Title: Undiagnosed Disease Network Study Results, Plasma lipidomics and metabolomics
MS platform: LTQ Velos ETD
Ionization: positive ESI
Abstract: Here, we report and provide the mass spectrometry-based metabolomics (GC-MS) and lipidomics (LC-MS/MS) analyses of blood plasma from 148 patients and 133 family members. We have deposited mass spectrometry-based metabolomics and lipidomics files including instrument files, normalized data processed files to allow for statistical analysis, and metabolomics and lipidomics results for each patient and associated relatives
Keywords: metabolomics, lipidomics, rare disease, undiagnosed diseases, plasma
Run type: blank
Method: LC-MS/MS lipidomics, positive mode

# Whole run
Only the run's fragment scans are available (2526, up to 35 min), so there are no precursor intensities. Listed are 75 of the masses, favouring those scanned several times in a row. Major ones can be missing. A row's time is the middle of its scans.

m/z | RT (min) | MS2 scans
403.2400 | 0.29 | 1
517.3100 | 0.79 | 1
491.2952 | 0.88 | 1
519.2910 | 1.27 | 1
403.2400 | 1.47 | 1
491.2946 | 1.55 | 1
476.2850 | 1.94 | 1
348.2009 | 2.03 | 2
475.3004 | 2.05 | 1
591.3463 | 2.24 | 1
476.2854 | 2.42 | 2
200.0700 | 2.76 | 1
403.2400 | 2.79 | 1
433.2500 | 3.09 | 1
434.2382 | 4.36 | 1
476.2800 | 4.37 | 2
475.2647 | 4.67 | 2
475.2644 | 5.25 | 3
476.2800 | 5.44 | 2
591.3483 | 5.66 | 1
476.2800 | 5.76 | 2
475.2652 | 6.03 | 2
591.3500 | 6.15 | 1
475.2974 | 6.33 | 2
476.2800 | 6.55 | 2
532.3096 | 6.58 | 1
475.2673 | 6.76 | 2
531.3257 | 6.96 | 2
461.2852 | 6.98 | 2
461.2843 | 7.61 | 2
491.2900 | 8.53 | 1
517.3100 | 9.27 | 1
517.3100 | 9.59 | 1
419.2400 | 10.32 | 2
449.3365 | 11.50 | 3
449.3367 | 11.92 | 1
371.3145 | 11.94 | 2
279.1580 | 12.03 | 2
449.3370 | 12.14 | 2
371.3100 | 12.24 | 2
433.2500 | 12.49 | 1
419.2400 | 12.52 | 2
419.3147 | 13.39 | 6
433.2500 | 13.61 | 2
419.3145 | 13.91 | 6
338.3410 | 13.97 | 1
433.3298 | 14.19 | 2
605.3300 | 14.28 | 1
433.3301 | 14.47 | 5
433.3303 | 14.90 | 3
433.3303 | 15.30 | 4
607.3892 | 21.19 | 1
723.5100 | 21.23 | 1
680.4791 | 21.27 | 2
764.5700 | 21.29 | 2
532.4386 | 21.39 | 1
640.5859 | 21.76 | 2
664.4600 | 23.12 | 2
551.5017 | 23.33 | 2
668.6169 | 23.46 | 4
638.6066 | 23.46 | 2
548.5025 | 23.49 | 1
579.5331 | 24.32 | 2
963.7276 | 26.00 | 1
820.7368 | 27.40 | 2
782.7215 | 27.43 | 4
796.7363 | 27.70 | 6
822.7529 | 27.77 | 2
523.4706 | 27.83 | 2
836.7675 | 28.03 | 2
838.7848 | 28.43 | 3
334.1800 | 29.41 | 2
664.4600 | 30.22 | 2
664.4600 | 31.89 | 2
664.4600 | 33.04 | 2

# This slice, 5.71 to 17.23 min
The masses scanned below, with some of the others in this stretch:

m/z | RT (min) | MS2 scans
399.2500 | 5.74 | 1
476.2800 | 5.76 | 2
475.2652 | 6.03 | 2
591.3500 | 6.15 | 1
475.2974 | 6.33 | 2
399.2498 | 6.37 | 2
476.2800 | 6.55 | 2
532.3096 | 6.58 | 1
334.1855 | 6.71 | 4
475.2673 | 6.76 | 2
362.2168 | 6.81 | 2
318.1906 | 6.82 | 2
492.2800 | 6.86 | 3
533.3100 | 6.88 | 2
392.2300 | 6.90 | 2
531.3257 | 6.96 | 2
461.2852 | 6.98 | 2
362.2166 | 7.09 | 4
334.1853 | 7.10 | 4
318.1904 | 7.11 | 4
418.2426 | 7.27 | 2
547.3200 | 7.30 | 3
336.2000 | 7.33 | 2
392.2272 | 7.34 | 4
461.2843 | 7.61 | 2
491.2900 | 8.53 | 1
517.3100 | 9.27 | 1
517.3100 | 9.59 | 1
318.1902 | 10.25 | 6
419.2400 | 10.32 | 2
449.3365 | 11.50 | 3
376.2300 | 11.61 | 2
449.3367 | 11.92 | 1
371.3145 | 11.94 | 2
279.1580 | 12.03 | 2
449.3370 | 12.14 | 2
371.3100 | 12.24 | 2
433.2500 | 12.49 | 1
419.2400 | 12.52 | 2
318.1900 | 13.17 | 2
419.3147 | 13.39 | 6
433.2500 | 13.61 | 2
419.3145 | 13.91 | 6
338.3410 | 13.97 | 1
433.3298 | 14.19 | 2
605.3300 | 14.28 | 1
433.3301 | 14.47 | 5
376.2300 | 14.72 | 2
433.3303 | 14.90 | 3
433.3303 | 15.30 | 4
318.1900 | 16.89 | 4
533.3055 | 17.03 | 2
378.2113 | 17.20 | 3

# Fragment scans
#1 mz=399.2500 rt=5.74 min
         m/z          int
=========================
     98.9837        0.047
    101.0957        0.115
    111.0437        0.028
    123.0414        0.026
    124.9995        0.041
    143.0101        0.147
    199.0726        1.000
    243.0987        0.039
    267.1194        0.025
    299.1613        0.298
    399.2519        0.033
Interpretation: Tri(butoxyethyl)phosphate, C18H39O7P, [M+H]+, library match (level 2). SMILES CCCCOCCOP(=O)(OCCOCCCC)OCCOCCCC.
Peak assignments: 399.2519: precursor | 299.1613: C12H28O6P+ from *OP(=O)(OCCOCCCC)OCCOCCCC | 243.0987: C8H20O6P+ (loss of C10H20O) | 199.0726: C6H16O5P+ | 143.0101: C2H8O5P+ | 124.9995: C2H6O4P+ | 101.0957: C6H13O+ from *CCOCCCC | 98.9837: H4O4P+

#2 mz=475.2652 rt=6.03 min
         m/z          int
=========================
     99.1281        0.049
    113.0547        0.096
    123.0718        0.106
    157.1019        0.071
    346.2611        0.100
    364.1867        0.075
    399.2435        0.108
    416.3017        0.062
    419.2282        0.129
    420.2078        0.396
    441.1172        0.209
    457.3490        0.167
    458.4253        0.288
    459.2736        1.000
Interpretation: Tentative composition C25H40NaO7+.

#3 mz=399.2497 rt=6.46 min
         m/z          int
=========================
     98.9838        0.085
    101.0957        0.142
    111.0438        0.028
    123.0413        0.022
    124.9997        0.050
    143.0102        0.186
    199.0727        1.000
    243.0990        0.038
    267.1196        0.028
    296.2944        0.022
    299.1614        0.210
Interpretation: [M+H]+ of C18H39O7P. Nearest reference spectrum Tri(butoxyethyl)phosphate, O(CCOCCCC)P(=O)(OCCOCCCC)OCCOCCCC; the fit is partial, so an isomer is as likely.
Peak assignments: 299.1614: C12H28O6P+ (loss of C6H12O) | 243.0990: C8H20O6P+ (loss of C10H20O) | 199.0727: C6H16O5P+ | 143.0102: C2H8O5P+ | 124.9997: C2H6O4P+ | 101.0957: C6H13O+ | 98.9838: H4O4P+

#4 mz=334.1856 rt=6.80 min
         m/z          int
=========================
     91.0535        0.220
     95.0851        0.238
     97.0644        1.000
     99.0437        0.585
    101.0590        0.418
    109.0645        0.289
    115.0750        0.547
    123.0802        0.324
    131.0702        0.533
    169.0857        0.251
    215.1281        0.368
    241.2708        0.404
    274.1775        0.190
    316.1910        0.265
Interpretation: Fragments with one fitting formula: 95.0851 C7H11+. Candidate ion formulas, none certain: C15H28NO7+, score 0.47.

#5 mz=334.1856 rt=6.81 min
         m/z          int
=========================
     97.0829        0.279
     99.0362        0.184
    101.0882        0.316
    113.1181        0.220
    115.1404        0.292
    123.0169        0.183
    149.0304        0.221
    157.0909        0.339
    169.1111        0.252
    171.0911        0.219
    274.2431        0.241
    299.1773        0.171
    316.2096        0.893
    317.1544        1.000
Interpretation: Fragments with one fitting formula: 171.0911 C11H11N2+.

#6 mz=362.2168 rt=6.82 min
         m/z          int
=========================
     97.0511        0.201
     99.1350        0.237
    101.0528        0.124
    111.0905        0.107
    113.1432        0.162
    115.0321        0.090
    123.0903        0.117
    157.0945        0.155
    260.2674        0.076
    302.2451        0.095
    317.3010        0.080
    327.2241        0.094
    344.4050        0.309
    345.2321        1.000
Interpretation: The ion is C17H32NO7+. This scan alone may not settle the call. Much of the strong signal is not assigned to this ion.

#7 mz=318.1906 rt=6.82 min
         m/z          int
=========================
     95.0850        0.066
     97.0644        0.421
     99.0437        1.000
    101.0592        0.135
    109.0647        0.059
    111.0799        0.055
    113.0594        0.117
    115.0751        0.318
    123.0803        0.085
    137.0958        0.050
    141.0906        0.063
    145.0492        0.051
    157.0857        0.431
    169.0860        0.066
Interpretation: C15H28NO6+; most likely C15H24O6 as [M+NH4]+. No structure assigned.
Peak assignments: 169.0860: C9H13O3+ (loss of C6H15NO3) | 157.0857: C8H13O3+ (loss of C7H15NO3) | 145.0492: C6H9O4+ (loss of C9H19NO2) | 141.0906: C8H13O2+ (loss of C7H15NO4) | 137.0958: C9H13O+ (loss of C6H15NO5) | 123.0803: C8H11O+ (loss of C7H17NO5) | 115.0751: C6H11O2+ | 113.0594: C6H9O2+ | 111.0799: C7H11O+ | 109.0647: C7H9O+ | 101.0592: C5H9O2+ | 99.0437: C5H7O2+ | 97.0644: C6H9O+ | 95.0850: C7H11+
Chance of each structure for C15H24O6 [M+NH4]+: 0.11 CC=COC1C(C2COC(C)(C)O2)OC2OC(C)(C)OC21 | 0.89 none of these

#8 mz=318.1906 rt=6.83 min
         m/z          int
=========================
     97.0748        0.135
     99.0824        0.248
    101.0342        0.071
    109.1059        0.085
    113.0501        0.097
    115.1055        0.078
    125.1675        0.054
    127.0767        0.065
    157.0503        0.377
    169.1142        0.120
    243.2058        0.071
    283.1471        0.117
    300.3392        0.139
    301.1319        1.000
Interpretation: The ion is C15H28NO6+. This scan alone may not settle the call. Much of the strong signal is not assigned to this ion.

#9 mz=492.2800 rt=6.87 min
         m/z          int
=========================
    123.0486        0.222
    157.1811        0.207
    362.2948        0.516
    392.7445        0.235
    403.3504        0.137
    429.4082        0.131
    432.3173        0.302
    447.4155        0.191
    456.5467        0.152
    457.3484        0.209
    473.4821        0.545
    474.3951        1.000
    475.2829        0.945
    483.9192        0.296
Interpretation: The ion is C23H42NO10+. This scan alone may not settle the call. Much of the strong signal is not assigned to this ion.

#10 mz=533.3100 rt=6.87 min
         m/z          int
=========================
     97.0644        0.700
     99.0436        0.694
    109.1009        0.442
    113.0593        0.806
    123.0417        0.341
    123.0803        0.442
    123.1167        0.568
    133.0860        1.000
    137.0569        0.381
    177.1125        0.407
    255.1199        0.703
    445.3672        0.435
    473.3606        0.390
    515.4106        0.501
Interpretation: Tentative composition C30H45O8+. This scan alone may not settle the call.
Peak assignments: 123.1167: C9H15+ | 123.0803: C8H11O+ | 113.0593: C6H9O2+ | 109.1009: C8H13+ | 99.0436: C5H7O2+ | 97.0644: C6H9O+

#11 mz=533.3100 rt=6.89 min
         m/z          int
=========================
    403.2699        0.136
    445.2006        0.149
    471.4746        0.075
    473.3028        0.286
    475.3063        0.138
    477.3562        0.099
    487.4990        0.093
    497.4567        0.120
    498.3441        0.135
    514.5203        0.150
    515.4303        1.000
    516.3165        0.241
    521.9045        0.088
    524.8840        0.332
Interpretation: Tentative composition C30H45O8+. This scan alone may not settle the call. Much of the strong signal is not assigned to this ion.

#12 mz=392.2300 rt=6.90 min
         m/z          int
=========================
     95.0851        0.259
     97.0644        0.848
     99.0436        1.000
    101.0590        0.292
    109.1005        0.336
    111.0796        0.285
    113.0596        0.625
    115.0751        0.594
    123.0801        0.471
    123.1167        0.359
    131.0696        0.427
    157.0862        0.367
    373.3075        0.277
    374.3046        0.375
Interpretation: Tentative composition C18H34NO8+.
Peak assignments: 157.0862: C8H13O3+ | 131.0696: C6H11O3+ | 123.1167: C9H15+ | 123.0801: C8H11O+ | 115.0751: C6H11O2+ | 113.0596: C6H9O2+ | 111.0796: C7H11O+ | 109.1005: C8H13+ | 101.0590: C5H9O2+ | 99.0436: C5H7O2+ | 97.0644: C6H9O+ | 95.0851: C7H11+

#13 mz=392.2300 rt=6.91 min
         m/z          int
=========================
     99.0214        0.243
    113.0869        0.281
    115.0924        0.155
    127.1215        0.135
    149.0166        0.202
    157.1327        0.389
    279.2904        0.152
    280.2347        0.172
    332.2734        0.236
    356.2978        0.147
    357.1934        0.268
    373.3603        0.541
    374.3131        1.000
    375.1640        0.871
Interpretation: Neutral losses: H2O + NH3 to 357.1934.

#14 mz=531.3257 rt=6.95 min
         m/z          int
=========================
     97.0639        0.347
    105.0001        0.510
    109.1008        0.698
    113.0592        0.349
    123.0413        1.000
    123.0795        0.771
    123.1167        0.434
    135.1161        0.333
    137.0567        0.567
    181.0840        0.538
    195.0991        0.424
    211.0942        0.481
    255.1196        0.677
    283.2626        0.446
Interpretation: Fragments with one fitting formula: 123.1167 C9H15+, 109.1008 C8H13+.

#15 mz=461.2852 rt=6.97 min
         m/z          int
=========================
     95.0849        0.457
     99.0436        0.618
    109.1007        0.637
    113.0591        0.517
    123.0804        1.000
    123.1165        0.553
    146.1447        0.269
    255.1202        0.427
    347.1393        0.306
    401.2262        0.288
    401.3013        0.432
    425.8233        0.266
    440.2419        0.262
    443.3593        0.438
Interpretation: Fragments with one fitting formula: 123.1165 C9H15+, 109.1007 C8H13+, 95.0849 C7H11+.

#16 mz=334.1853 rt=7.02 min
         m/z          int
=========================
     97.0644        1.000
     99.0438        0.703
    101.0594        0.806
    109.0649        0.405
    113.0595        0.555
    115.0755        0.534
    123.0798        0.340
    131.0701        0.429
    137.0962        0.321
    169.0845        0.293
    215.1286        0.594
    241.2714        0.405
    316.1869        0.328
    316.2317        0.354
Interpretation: C15H28NO7+; most likely C15H24O7 as [M+NH4]+. No structure assigned. This scan alone may not settle the call.
Peak assignments: 215.1286: C11H19O4+ (loss of C4H9NO3) | 169.0845: C9H13O3+ (loss of C6H15NO4) | 137.0962: C9H13O+ (loss of C6H15NO6) | 131.0701: C6H11O3+ | 123.0798: C8H11O+ | 115.0755: C6H11O2+ | 113.0595: C6H9O2+ | 109.0649: C7H9O+ | 101.0594: C5H9O2+ | 99.0438: C5H7O2+ | 97.0644: C6H9O+

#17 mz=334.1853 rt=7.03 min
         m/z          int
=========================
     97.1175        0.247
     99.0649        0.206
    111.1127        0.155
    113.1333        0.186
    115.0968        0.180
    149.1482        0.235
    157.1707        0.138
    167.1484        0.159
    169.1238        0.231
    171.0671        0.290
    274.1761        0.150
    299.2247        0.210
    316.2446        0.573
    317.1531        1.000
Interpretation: The ion is C15H28NO7+. This scan alone may not settle the call. Much of the strong signal is not assigned to this ion.

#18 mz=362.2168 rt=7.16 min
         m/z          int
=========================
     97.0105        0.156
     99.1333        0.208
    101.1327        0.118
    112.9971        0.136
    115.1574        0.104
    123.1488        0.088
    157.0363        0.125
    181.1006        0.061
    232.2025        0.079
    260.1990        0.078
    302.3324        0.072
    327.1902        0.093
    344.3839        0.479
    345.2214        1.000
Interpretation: The ion is C17H32NO7+. This scan alone may not settle the call. Much of the strong signal is not assigned to this ion.

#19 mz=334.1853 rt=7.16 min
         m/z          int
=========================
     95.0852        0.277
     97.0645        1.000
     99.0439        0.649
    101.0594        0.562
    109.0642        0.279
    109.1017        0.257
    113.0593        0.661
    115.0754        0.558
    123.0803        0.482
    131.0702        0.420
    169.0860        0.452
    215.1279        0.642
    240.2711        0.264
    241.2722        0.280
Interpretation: C15H28NO7+; most likely C15H24O7 as [M+NH4]+. No structure assigned. This scan alone may not settle the call.
Peak assignments: 215.1279: C11H19O4+ (loss of C4H9NO3) | 169.0860: C9H13O3+ (loss of C6H15NO4) | 131.0702: C6H11O3+ | 123.0803: C8H11O+ | 115.0754: C6H11O2+ | 113.0593: C6H9O2+ | 109.1017: C8H13+ | 109.0642: C7H9O+ | 101.0594: C5H9O2+ | 99.0439: C5H7O2+ | 97.0645: C6H9O+ | 95.0852: C7H11+

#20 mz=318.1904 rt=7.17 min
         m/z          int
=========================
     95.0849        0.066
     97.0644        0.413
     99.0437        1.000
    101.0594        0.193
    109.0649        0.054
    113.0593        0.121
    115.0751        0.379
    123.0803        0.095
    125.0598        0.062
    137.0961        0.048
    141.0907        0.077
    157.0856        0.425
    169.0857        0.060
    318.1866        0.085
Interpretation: C15H28NO6+; most likely C15H24O6 as [M+NH4]+. No structure assigned.
Peak assignments: 169.0857: C9H13O3+ (loss of C6H15NO3) | 157.0856: C8H13O3+ (loss of C7H15NO3) | 141.0907: C8H13O2+ (loss of C7H15NO4) | 137.0961: C9H13O+ (loss of C6H15NO5) | 125.0598: C7H9O2+ (loss of C8H19NO4) | 123.0803: C8H11O+ (loss of C7H17NO5) | 115.0751: C6H11O2+ | 113.0593: C6H9O2+ | 109.0649: C7H9O+ | 101.0594: C5H9O2+ | 99.0437: C5H7O2+ | 97.0644: C6H9O+ | 95.0849: C7H11+
Chance of each structure for C15H24O6 [M+NH4]+: 0.11 CC=COC1C(C2COC(C)(C)O2)OC2OC(C)(C)OC21 | 0.89 none of these

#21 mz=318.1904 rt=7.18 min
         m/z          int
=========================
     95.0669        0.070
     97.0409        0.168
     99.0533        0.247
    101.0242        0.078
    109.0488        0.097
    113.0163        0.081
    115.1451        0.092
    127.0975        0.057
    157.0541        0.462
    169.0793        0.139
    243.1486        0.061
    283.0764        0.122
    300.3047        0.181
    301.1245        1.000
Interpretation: The ion is C15H28NO6+. This scan alone may not settle the call. Much of the strong signal is not assigned to this ion.

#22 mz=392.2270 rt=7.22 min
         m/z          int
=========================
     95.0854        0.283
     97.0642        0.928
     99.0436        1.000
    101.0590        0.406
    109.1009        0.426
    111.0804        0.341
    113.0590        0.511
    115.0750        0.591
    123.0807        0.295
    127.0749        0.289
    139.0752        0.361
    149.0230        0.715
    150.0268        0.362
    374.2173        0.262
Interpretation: Tentative composition C18H34NO8+.
Peak assignments: 374.2173: C18H32NO7+ (loss of H2O) | 149.0230: C8H5O3+ | 139.0752: C8H11O2+ | 127.0749: C7H11O2+ | 123.0807: C8H11O+ | 115.0750: C6H11O2+ | 113.0590: C6H9O2+ | 111.0804: C7H11O+ | 109.1009: C8H13+ | 101.0590: C5H9O2+ | 99.0436: C5H7O2+ | 97.0642: C6H9O+ | 95.0854: C7H11+

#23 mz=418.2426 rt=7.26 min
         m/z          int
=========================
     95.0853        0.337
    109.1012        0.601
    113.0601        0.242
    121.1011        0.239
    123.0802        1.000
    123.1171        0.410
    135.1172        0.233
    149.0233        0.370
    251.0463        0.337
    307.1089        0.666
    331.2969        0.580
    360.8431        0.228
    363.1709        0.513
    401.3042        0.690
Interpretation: Fragments with one fitting formula: 135.1172 C10H15+, 123.1171 C9H15+, 121.1011 C9H13+, 113.0601 C6H9O2+, 109.1012 C8H13+, 95.0853 C7H11+.

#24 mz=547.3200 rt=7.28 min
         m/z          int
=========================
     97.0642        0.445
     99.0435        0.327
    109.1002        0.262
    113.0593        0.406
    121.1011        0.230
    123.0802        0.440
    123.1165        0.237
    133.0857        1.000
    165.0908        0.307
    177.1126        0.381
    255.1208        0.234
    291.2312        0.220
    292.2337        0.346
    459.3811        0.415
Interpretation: Fragments with one fitting formula: 123.1165 C9H15+, 121.1011 C9H13+. Candidate ion formulas, none certain: C30H47N2O5S+, score 0.16.

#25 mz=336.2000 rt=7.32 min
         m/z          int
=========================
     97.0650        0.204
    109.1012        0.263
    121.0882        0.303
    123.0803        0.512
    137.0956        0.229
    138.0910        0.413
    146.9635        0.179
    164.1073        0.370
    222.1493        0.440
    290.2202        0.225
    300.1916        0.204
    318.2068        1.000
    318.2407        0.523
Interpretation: Fragments with one fitting formula: 164.1073 C10H14NO+, 109.1012 C8H13+.

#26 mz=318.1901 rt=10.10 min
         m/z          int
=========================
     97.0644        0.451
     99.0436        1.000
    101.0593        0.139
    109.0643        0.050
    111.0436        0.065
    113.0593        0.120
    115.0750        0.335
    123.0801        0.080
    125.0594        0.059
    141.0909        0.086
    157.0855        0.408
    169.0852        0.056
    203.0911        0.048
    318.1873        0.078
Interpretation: The ion is C15H28NO6+.
Peak assignments: 318.1873: precursor | 203.0911: C9H15O5+ (loss of C6H13NO) | 169.0852: C9H13O3+ (loss of C6H15NO3) | 157.0855: C8H13O3+ (loss of C7H15NO3) | 141.0909: C8H13O2+ (loss of C7H15NO4) | 125.0594: C7H9O2+ (loss of C8H19NO4) | 123.0801: C8H11O+ (loss of C7H17NO5) | 115.0750: C6H11O2+ | 113.0593: C6H9O2+ | 111.0436: C6H7O2+ | 109.0643: C7H9O+ | 101.0593: C5H9O2+ | 99.0436: C5H7O2+ | 97.0644: C6H9O+

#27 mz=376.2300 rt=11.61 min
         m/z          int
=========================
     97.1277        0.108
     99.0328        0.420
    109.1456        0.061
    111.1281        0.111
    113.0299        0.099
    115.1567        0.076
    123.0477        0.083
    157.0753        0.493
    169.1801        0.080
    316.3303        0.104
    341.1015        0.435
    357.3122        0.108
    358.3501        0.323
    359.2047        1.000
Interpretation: Neutral losses: NH3 to 359.2047. Fragments with one fitting formula: 157.0753 C10H9N2+.

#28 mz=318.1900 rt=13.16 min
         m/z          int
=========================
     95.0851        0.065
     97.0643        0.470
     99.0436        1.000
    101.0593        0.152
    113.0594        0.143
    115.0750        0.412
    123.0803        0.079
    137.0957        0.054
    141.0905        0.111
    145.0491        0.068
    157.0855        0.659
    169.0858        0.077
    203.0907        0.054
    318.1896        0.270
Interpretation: The ion is C15H28NO6+.
Peak assignments: 318.1896: precursor | 203.0907: C9H15O5+ (loss of C6H13NO) | 169.0858: C9H13O3+ (loss of C6H15NO3) | 157.0855: C8H13O3+ (loss of C7H15NO3) | 145.0491: C6H9O4+ (loss of C9H19NO2) | 141.0905: C8H13O2+ (loss of C7H15NO4) | 137.0957: C9H13O+ (loss of C6H15NO5) | 123.0803: C8H11O+ (loss of C7H17NO5) | 115.0750: C6H11O2+ | 113.0594: C6H9O2+ | 101.0593: C5H9O2+ | 99.0436: C5H7O2+ | 97.0643: C6H9O+ | 95.0851: C7H11+

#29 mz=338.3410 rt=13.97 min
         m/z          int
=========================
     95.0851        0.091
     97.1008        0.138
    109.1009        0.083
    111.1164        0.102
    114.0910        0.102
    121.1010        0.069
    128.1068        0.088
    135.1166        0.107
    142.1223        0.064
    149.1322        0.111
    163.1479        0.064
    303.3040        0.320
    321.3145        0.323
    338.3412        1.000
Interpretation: C22H43NO, seen as [M+H]+: FA 22:1 amide.
Peak assignments: 338.3412: precursor | 321.3145: C22H41O+ (loss of NH3) | 303.3040: C22H39+ (loss of H2O + NH3) | 163.1479: C12H19+ | 149.1322: C11H17+ | 142.1223: C8H16NO+ (loss of C14H28) | 135.1166: C10H15+ | 128.1068: C7H14NO+ | 121.1010: C9H13+ | 114.0910: C6H12NO+ | 111.1164: C8H15+ | 109.1009: C8H13+ | 97.1008: C7H13+

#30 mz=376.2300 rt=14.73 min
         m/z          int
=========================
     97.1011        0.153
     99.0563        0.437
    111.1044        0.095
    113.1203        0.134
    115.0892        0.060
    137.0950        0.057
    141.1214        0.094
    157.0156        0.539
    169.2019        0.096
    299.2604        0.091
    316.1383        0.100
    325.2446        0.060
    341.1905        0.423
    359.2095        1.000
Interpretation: Fragments with one fitting formula: 99.0563 C4H7N2O+, 97.1011 C7H13+.

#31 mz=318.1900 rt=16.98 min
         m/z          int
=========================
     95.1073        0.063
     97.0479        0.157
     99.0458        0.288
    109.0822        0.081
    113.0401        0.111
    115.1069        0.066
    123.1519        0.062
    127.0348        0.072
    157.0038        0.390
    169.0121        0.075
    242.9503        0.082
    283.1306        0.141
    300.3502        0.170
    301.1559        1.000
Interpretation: The ion is C15H28NO6+. This scan alone may not settle the call. Much of the strong signal is not assigned to this ion.

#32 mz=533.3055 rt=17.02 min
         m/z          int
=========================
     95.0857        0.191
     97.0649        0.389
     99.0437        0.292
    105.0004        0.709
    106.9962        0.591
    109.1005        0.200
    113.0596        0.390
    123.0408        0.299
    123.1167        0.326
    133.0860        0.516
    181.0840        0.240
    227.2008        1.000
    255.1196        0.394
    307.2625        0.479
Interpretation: Fragments with one fitting formula: 123.1167 C9H15+, 109.1005 C8H13+, 95.0857 C7H11+.

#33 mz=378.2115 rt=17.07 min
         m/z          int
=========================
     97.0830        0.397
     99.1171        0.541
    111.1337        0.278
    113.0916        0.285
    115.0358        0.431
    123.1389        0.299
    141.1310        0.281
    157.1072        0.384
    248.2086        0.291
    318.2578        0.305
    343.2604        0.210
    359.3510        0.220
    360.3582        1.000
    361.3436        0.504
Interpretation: Fragments with one fitting formula: 99.1171 C7H15+.

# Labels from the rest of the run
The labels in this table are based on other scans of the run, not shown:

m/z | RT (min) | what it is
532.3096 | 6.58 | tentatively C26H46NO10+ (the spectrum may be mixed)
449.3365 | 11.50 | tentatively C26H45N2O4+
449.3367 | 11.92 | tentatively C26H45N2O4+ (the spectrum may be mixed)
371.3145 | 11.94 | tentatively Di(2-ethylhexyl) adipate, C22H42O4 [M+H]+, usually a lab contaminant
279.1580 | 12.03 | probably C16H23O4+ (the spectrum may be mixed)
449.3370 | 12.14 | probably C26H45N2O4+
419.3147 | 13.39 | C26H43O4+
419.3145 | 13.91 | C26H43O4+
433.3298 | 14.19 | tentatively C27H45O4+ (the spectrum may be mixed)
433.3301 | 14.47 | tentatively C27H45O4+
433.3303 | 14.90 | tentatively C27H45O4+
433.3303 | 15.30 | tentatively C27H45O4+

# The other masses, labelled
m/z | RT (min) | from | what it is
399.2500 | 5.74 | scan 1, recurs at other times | putatively Tri(butoxyethyl)phosphate, C18H39O7P [M+H]+, usually a lab contaminant (perhaps background, or a peak's tail)
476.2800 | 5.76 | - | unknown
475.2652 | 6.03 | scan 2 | tentatively C25H40NaO7+
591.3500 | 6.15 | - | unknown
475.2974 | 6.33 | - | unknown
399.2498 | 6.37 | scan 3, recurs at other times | tentatively Tri(butoxyethyl)phosphate or an isomer, C18H39O7P [M+H]+, usually a lab contaminant (perhaps background, or a peak's tail)
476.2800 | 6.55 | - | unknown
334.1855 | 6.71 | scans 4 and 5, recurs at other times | unknown (perhaps background, or a peak's tail)
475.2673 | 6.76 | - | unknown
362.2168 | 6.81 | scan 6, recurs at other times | probably C17H32NO7+ (the spectrum may be mixed) (perhaps background, or a peak's tail)
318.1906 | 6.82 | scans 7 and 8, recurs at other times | probably C15H24O6 [M+NH4]+ (perhaps background, or a peak's tail)
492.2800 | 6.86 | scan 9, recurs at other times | probably C23H42NO10+ (the spectrum may be mixed) (perhaps background, or a peak's tail)
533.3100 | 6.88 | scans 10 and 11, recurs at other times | tentatively C30H45O8+ (perhaps background, or a peak's tail)
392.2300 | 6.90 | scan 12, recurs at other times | tentatively C18H34NO8+ (perhaps background, or a peak's tail)
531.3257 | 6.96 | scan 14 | unknown
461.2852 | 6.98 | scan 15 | unknown
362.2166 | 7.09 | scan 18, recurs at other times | probably C17H32NO7+ (the spectrum may be mixed) (perhaps background, or a peak's tail)
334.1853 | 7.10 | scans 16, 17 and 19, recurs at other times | probably C15H24O7 [M+NH4]+ (perhaps background, or a peak's tail)
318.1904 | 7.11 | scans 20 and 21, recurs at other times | probably C15H24O6 [M+NH4]+ (perhaps background, or a peak's tail)
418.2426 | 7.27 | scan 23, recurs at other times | unknown (perhaps background, or a peak's tail)
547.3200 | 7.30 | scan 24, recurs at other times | unknown (perhaps background, or a peak's tail)
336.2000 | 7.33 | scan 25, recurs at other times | unknown (perhaps background, or a peak's tail)
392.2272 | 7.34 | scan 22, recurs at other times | tentatively C18H34NO8+ (perhaps background, or a peak's tail)
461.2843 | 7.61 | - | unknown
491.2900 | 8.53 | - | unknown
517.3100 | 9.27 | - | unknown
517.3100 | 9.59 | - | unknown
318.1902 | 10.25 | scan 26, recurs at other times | C15H28NO6+ (perhaps background, or a peak's tail)
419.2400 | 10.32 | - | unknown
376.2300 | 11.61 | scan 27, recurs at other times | unknown (perhaps background, or a peak's tail)
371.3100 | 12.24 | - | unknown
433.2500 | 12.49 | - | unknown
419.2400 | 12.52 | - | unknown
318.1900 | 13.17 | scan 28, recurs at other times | C15H28NO6+ (perhaps background, or a peak's tail)
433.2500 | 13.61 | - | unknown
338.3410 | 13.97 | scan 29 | putatively FA 22:1 amide, C22H43NO [M+H]+, usually a lab contaminant
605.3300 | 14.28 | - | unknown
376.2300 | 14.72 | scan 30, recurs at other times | unknown (perhaps background, or a peak's tail)
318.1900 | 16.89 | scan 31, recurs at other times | probably C15H28NO6+ (the spectrum may be mixed) (perhaps background, or a peak's tail)
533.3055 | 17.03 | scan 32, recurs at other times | unknown (perhaps background, or a peak's tail)
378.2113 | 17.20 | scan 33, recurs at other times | unknown (perhaps background, or a peak's tail)